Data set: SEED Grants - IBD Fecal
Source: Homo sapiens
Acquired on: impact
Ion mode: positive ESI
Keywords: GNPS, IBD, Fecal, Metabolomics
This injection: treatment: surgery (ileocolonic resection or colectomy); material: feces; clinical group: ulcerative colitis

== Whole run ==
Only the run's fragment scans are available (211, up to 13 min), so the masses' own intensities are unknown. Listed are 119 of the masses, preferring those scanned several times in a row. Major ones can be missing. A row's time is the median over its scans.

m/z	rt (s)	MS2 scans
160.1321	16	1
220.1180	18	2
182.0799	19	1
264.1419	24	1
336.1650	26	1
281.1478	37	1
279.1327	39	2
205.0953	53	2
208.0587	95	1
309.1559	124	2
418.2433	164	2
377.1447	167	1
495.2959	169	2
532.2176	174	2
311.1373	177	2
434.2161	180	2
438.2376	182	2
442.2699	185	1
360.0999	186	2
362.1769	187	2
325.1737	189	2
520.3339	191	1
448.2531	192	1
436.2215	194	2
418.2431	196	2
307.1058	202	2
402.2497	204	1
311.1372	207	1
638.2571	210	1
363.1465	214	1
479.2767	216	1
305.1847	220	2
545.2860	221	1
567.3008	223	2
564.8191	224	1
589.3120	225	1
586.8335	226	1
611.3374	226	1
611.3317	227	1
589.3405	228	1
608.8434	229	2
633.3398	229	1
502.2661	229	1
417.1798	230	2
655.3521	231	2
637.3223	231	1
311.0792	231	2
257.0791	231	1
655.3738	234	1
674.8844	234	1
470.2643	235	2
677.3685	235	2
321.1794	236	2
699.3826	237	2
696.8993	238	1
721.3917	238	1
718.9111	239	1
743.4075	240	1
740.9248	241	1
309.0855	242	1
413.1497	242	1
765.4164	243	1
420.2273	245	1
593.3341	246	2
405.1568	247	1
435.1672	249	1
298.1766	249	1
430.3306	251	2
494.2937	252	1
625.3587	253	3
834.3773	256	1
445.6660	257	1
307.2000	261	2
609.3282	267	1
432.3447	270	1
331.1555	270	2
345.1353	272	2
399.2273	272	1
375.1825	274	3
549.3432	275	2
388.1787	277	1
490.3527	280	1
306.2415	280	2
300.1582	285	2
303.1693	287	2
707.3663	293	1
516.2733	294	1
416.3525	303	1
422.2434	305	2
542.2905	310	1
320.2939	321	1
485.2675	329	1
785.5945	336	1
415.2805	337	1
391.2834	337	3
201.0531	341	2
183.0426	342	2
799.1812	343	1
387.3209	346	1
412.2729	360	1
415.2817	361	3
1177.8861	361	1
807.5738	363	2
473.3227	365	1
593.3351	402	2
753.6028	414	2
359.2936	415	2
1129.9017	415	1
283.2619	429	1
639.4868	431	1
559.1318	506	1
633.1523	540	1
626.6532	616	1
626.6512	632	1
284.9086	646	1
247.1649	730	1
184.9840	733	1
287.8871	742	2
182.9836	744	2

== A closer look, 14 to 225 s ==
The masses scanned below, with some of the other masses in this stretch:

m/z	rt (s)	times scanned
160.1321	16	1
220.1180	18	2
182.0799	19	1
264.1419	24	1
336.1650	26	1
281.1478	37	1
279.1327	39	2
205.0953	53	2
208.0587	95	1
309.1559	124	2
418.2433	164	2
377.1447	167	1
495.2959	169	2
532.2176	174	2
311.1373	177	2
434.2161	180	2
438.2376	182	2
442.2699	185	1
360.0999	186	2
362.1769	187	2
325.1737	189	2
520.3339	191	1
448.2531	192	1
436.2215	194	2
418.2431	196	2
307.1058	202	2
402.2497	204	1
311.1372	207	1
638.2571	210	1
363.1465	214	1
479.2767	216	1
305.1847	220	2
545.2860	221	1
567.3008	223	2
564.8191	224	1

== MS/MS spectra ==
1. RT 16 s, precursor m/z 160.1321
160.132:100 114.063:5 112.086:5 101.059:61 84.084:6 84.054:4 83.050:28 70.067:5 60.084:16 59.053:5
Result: The ion is C8H18NO2+. A better scan would help confirm this. Confidence 0.97.
Annotated peaks: m/z 101.059 C5H9O2+ (C3H9N lost) | m/z 160.132 C8H18NO2+ precursor

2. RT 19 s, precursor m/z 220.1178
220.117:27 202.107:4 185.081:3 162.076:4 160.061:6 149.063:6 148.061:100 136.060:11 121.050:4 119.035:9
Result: Tentatively Zeatin, CC(=CCNc1nc[nH]c2ncnc1-2)CO (C10H13N5O, [M+H]+). Confidence 0.58.
Candidates for C10H13N5O [M+H]+, with the chance of each: Zeatin, CC(=CCNc1nc[nH]c2ncnc1-2)CO, p=58% | 3-ethyl-1-(7H-purin-6-yl)azetidin-3-ol, CCC1(O)CN(c2ncnc3nc[nH]c23)C1, p=9% | other, p=33%
Annotated peaks: m/z 119.035 C5H3N4+ (C5H11NO lost) | m/z 136.060 C5H6N5+ (C5H8O lost) | m/z 148.061 C6H6N5+ (C4H8O lost) | m/z 160.061 C7H6N5+ (C3H8O lost) | m/z 202.107 C10H12N5+ (H2O lost) | m/z 220.117 C10H14N5O+ precursor

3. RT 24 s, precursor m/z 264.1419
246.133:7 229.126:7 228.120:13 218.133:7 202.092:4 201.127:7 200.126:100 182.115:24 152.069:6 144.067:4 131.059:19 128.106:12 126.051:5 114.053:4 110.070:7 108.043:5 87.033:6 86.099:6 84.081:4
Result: C11H22NO6+; most likely C11H21NO6 as [M+H]+. No structure assigned. A better scan would help confirm this. Confidence 0.76.
Candidates for C11H21NO6 [M+H]+, with the chance of each: CC(C)CC(NCC(=O)C(O)C(O)CO)C(=O)O, p=10% | other, p=90%
Annotated peaks: m/z 84.081 C5H10N+ (C6H12O6 lost) | m/z 108.043 C6H6NO+ | m/z 128.106 C7H14NO+ (C4H8O5 lost) | m/z 152.069 C8H10NO2+ | m/z 200.126 C10H18NO3+ (CH2O2 + H2O lost) | m/z 246.133 C11H20NO5+ (H2O lost)

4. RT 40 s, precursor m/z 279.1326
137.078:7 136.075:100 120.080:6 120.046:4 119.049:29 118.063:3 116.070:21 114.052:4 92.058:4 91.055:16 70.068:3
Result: [M+H]+ of C14H18N2O4; probably tyrosyl-proline, NC(Cc1ccc(O)cc1)C(=O)N1CCCC1C(=O)O or a near isomer. A better scan would help confirm this. Confidence 0.71.
Annotated peaks: m/z 116.070 C5H10NO2+ (C9H9NO2 lost) | m/z 119.049 C8H7O+ (C6H12N2O3 lost) | m/z 120.080 C8H10N+ (C6H9NO4 lost) | m/z 136.075 C8H10NO+ (C6H9NO3 lost)

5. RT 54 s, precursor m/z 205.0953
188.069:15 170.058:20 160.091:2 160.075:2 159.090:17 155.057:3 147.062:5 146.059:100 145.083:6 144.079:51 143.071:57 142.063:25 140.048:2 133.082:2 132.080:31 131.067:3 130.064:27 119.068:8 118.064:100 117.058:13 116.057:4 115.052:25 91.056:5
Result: Best ion formula, uncertain: C9H14N2NaO2+. This ion alone may not settle the call. Confidence 0.71.
Annotated peaks: m/z 115.052 C9H7+ | m/z 118.064 C8H8N+ | m/z 130.064 C9H8N+ | m/z 132.080 C9H10N+ | m/z 146.059 C9H8NO+

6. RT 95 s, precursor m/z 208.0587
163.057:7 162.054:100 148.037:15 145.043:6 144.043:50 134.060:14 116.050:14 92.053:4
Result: Neutral losses: CH2O2 to 162.054, C2H4O2 to 148.037, CH2O2 + H2O to 144.043. No confident formula. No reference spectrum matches.

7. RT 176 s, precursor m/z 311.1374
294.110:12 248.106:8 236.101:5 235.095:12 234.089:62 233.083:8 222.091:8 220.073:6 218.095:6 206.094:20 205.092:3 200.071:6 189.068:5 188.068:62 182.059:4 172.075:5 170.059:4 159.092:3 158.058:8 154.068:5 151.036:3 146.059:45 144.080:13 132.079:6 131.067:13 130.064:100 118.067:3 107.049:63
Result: [M+H]+ of C18H18N2O3; a weak lead is O=C(O)C(Cc1c[nH]c2ccccc12)NCc1ccc(O)cc1 or something close to it. Confidence 0.51.
Candidates for C18H18N2O3 [M+H]+, with the chance of each: O=C(O)C(Cc1c[nH]c2ccccc12)NCc1ccc(O)cc1, p=28% | O=C(O)C(Cc1c[nH]c2ccccc12)NCc1ccccc1O, p=4% | other, p=68%
Annotated peaks: m/z 107.049 C7H7O+ | m/z 130.064 C9H8N+ (C9H11NO3 lost) | m/z 132.079 C9H10N+ (C9H9NO3 lost) | m/z 144.080 C10H10N+ (C8H9NO3 lost) | m/z 146.059 C9H8NO+ (C9H11NO2 lost) | m/z 158.058 C10H8NO+ (C8H11NO2 lost) | m/z 172.075 C11H10NO+ (C7H9NO2 lost) | m/z 189.068 C15H9+ (C3H10N2O3 lost) | m/z 218.095 C16H12N+ (C2H7NO3 lost) | m/z 220.073 C15H10NO+ (C3H9NO2 lost) | m/z 222.091 C15H12NO+ (C3H7NO2 lost) | m/z 234.089 C16H12NO+ (C2H7NO2 lost) | m/z 248.106 C17H14NO+ (CH5NO2 lost) | m/z 294.110 C18H16NO3+ (NH3 lost)

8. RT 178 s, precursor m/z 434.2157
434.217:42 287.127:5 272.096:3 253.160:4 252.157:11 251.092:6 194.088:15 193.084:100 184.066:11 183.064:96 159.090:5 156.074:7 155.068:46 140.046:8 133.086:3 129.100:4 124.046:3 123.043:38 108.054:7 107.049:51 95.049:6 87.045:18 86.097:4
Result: Small ions: 123.043 C7H7O2+, 107.049 C7H7O+, 95.049 C6H7O+. No confident formula. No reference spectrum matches.

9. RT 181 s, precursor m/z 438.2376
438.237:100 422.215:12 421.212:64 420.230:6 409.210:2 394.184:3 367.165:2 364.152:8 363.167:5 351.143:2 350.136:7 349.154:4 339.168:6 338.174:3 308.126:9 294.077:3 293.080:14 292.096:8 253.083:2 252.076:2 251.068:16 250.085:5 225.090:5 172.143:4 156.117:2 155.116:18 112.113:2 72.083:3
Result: [M+H]+ of C25H31N3O4, probably Lunarine, O=C1CCC23C=CC(=O)NCCCCNCCCNC(=O)C=Cc4ccc(c2c4)OC3C1. Confidence 0.83.
Candidates for C25H31N3O4 [M+H]+, with the chance of each: Lunarine, O=C1CCC23C=CC(=O)NCCCCNCCCNC(=O)C=Cc4ccc(c2c4)OC3C1, p=83% | O=C1CCC23C=CC(=O)NCCCNCCCCNC(=O)C=Cc4ccc(c2c4)OC3C1, p=11% | other, p=6%
Annotated peaks: m/z 155.116 C8H15N2O+ | m/z 172.143 C8H18N3O+ | m/z 225.090 C15H13O2+ | m/z 250.085 C16H12NO2+ (C9H20N2O2 lost) | m/z 251.068 C16H11O3+ (C9H21N3O lost) | m/z 292.096 C18H14NO3+ (C7H18N2O lost) | m/z 293.080 C18H13O4+ (C7H19N3 lost) | m/z 308.126 C19H18NO3+ (C6H14N2O lost) | m/z 338.174 C21H24NO3+ (C4H8N2O lost) | m/z 339.168 C20H23N2O3+ (C5H9NO lost) | m/z 349.154 C21H21N2O3+ (C4H11NO lost) | m/z 350.136 C21H20NO4+ (C4H12N2 lost) | m/z 363.167 C22H23N2O3+ (C3H9NO lost) | m/z 364.152 C22H22NO4+ (C3H10N2 lost) | m/z 438.237 C25H32N3O4+ precursor

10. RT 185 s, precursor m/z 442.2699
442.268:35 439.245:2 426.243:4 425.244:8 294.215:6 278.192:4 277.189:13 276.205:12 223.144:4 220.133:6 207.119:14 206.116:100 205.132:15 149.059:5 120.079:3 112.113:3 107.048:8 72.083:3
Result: C25H36N3O4+; most likely C25H35N3O4 as [M+H]+. No structure assigned. Confidence 0.88.
Candidates for C25H35N3O4 [M+H]+, with the chance of each: NCCCCN(CCCNC(=O)CCc1ccc(O)cc1)C(=O)CCc1ccc(O)cc1 (in silico), p=11% | O=C(CCc1ccc(O)cc1)NCCCCNCCCNC(=O)CCc1ccc(O)cc1 (in silico), p=5% | other, p=84%
Annotated peaks: m/z 107.048 C7H7O+ | m/z 149.059 C9H9O2+ | m/z 205.132 C12H17N2O+ | m/z 206.116 C12H16NO2+ | m/z 276.205 C16H26N3O+ (C9H10O3 lost) | m/z 277.189 C16H25N2O2+ (C9H11NO2 lost) | m/z 294.215 C16H28N3O2+ (C9H8O2 lost) | m/z 442.268 C25H36N3O4+ precursor

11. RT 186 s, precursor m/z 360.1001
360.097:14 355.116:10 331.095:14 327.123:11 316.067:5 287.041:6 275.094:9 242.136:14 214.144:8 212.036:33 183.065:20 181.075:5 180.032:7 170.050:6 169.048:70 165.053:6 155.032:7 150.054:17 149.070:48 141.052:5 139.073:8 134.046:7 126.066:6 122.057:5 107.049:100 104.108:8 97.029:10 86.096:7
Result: [M+H]+ of C17H17N3O4S, probably Omeprazole sulfide 5-carboxylic acid, COc1ccc2nc(SCc3ncc(C(=O)O)c(OC)c3C)[nH]c2c1. Confidence 0.86. Likely class: Benzimidazoles. A better scan would help confirm this.
Candidates for C17H17N3O4S [M+H]+, with the chance of each: Omeprazole sulfide 5-carboxylic acid, COc1ccc2nc(SCc3ncc(C(=O)O)c(OC)c3C)[nH]c2c1, p=86% | other, p=14%
Annotated peaks: m/z 86.096 C5H12N+ | m/z 107.049 C7H7O+ | m/z 126.066 C5H8N3O+ | m/z 149.070 C8H9N2O+ from *c1nc2ccc(OC)cc2[nH]1 | m/z 150.054 C8H8NO2+ | m/z 155.032 C7H7O4+ | m/z 165.053 C9H9O3+ (C8H9N3OS lost) | m/z 169.048 C8H9O4+ (C9H9N3S lost) | m/z 180.032 C5H10NO4S+ (C12H8N2 lost) | m/z 183.065 C9H11O4+ (C8H7N3S lost) | m/z 212.036 C9H10NO3S+ from *SCc1ncc(C(=O)O)c(OC)c1C | m/z 331.095 C16H17N3O3S+• | m/z 360.097 C17H18N3O4S+ precursor

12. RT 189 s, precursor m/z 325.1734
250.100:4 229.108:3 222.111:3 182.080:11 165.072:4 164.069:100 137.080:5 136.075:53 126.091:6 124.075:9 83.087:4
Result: Small ions: 126.091 C7H12NO+. Tentative formulas, best first: C16H25N2O5+, score 0.21. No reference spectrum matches.

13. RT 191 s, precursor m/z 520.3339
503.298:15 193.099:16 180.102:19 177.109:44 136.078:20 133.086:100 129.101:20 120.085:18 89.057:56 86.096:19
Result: The ion is C22H50NO12+. A better scan would help confirm this. Some main peaks are unassigned, so the spectrum may be mixed.

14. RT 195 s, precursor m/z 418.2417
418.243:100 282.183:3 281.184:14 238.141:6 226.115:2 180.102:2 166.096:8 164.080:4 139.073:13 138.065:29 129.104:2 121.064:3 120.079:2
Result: [M+H]+ of C21H31N5O4; a weak lead is O=C1CC2(CCCC2)C(O)C(=O)N1CCCCN1CCN(c2ncc(O)cn2)CC1 or something close to it. Confidence 0.51.
Candidates for C21H31N5O4 [M+H]+, with the chance of each: O=C1CC2(CCCC2)C(O)C(=O)N1CCCCN1CCN(c2ncc(O)cn2)CC1, p=26% | O=C1CC2(CCC(O)C2)CC(=O)N1CCCCN1CCN(c2ncc(O)cn2)CC1 (in silico), p=6% | O=C1CC2(CCCC2)C(C(=O)NCCCCN2CCN(c3ncc(O)cn3)CC2)O1 (in silico), p=3% | other, p=65%
Annotated peaks: m/z 120.079 C8H10N+ | m/z 121.064 C8H9O+ | m/z 138.065 C6H8N3O+ | m/z 139.073 C6H9N3O+• | m/z 164.080 C8H10N3O+ | m/z 166.096 C8H12N3O+ | m/z 180.102 C10H14NO2+ | m/z 238.141 C13H20NO3+ (C8H12N4O lost) | m/z 281.184 C15H25N2O3+ (C6H7N3O lost) | m/z 282.183 C19H24NO+ (C2H8N4O3 lost) | m/z 418.243 C21H32N5O4+ precursor

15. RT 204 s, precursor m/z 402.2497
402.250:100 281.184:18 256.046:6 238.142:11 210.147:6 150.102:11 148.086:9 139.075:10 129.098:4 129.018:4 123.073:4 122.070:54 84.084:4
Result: Tentatively 6-hydroxy buspirone, O=C1CC2(CCCC2)C(O)C(=O)N1CCCCN1CCN(c2ncccn2)CC1 (C21H31N5O3, [M+H]+). Confidence 0.63.
Candidates for C21H31N5O3 [M+H]+, with the chance of each: 6-hydroxy buspirone, O=C1CC2(CCCC2)C(O)C(=O)N1CCCCN1CCN(c2ncccn2)CC1, p=63% | O=C1CC2(CCC(O)C2)CC(=O)N1CCCCN1CCN(c2ncccn2)CC1, p=4% | other, p=33%
Annotated peaks: m/z 122.070 C6H8N3+ | m/z 139.075 C8H11O2+ | m/z 148.086 C8H10N3+ | m/z 150.102 C8H12N3+ | m/z 210.147 C12H20NO2+ (C9H12N4O lost) | m/z 238.142 C13H20NO3+ (C8H12N4 lost) | m/z 281.184 C15H25N2O3+ (C6H7N3 lost) | m/z 402.250 C21H32N5O3+ precursor

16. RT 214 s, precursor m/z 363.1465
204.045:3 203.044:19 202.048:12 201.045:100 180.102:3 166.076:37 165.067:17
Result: Tentative formulas, best first: C19H24ClN2O3+, score 0.10. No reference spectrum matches.

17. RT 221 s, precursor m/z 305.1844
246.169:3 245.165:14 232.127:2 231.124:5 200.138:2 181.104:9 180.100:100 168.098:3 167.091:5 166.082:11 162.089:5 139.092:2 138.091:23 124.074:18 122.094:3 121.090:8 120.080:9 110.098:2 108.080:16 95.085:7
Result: Small ions: 138.091 C8H12NO+, 120.080 C8H10N+, 108.080 C7H10N+, 95.085 C7H11+. Tentative formulas, best first: C17H25N2O3+, score 0.14. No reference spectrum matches.

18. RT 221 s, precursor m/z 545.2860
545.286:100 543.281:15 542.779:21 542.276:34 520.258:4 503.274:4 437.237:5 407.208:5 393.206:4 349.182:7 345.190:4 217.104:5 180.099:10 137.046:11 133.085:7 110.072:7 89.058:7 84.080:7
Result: Neutral losses: C2H2O to 503.274. Small ions: 133.085 C6H13O3+, 84.080 C5H10N+. No confident formula. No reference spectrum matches.

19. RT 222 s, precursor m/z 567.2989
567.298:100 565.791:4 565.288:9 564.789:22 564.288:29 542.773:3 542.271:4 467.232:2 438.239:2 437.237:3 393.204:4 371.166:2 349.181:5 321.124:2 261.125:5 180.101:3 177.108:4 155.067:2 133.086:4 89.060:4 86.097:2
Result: Small ions: 133.086 C6H13O3+, 89.060 C4H9O2+. No confident formula. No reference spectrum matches.

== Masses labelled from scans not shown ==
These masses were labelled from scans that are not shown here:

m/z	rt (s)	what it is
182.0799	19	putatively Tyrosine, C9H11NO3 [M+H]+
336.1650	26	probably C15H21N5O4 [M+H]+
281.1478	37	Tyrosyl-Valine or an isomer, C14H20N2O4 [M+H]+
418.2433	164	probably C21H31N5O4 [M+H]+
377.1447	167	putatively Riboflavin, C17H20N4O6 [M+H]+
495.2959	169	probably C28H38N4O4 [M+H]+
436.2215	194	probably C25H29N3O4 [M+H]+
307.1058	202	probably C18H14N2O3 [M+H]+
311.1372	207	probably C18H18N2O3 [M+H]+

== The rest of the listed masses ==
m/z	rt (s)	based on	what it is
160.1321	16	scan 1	probably C8H18NO2+
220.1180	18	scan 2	tentatively Zeatin, C10H13N5O [M+H]+
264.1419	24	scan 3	probably C11H21NO6 [M+H]+
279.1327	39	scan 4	likely tyrosyl-proline or an isomer, C14H18N2O4 [M+H]+
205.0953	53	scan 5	tentatively C9H14N2NaO2+
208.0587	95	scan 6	unknown
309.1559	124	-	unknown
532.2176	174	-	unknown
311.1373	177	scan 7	tentatively O=C(O)C(Cc1c[nH]c2ccccc12)NCc1ccc(O)cc1 or an isomer, C18H18N2O3 [M+H]+
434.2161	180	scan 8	unknown
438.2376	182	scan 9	likely Lunarine, C25H31N3O4 [M+H]+
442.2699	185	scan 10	probably C25H35N3O4 [M+H]+
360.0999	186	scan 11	likely Omeprazole sulfide 5-carboxylic acid, C17H17N3O4S [M+H]+
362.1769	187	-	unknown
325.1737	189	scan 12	unknown
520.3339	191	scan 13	probably C22H50NO12+ (the spectrum may be mixed)
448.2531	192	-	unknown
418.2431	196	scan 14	tentatively O=C1CC2(CCCC2)C(O)C(=O)N1CCCCN1CCN(c2ncc(O)cn2)CC1 or an isomer, C21H31N5O4 [M+H]+
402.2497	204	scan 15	tentatively 6-hydroxy buspirone, C21H31N5O3 [M+H]+
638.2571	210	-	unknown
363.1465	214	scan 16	unknown
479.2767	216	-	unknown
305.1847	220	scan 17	unknown
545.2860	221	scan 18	unknown
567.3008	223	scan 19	unknown
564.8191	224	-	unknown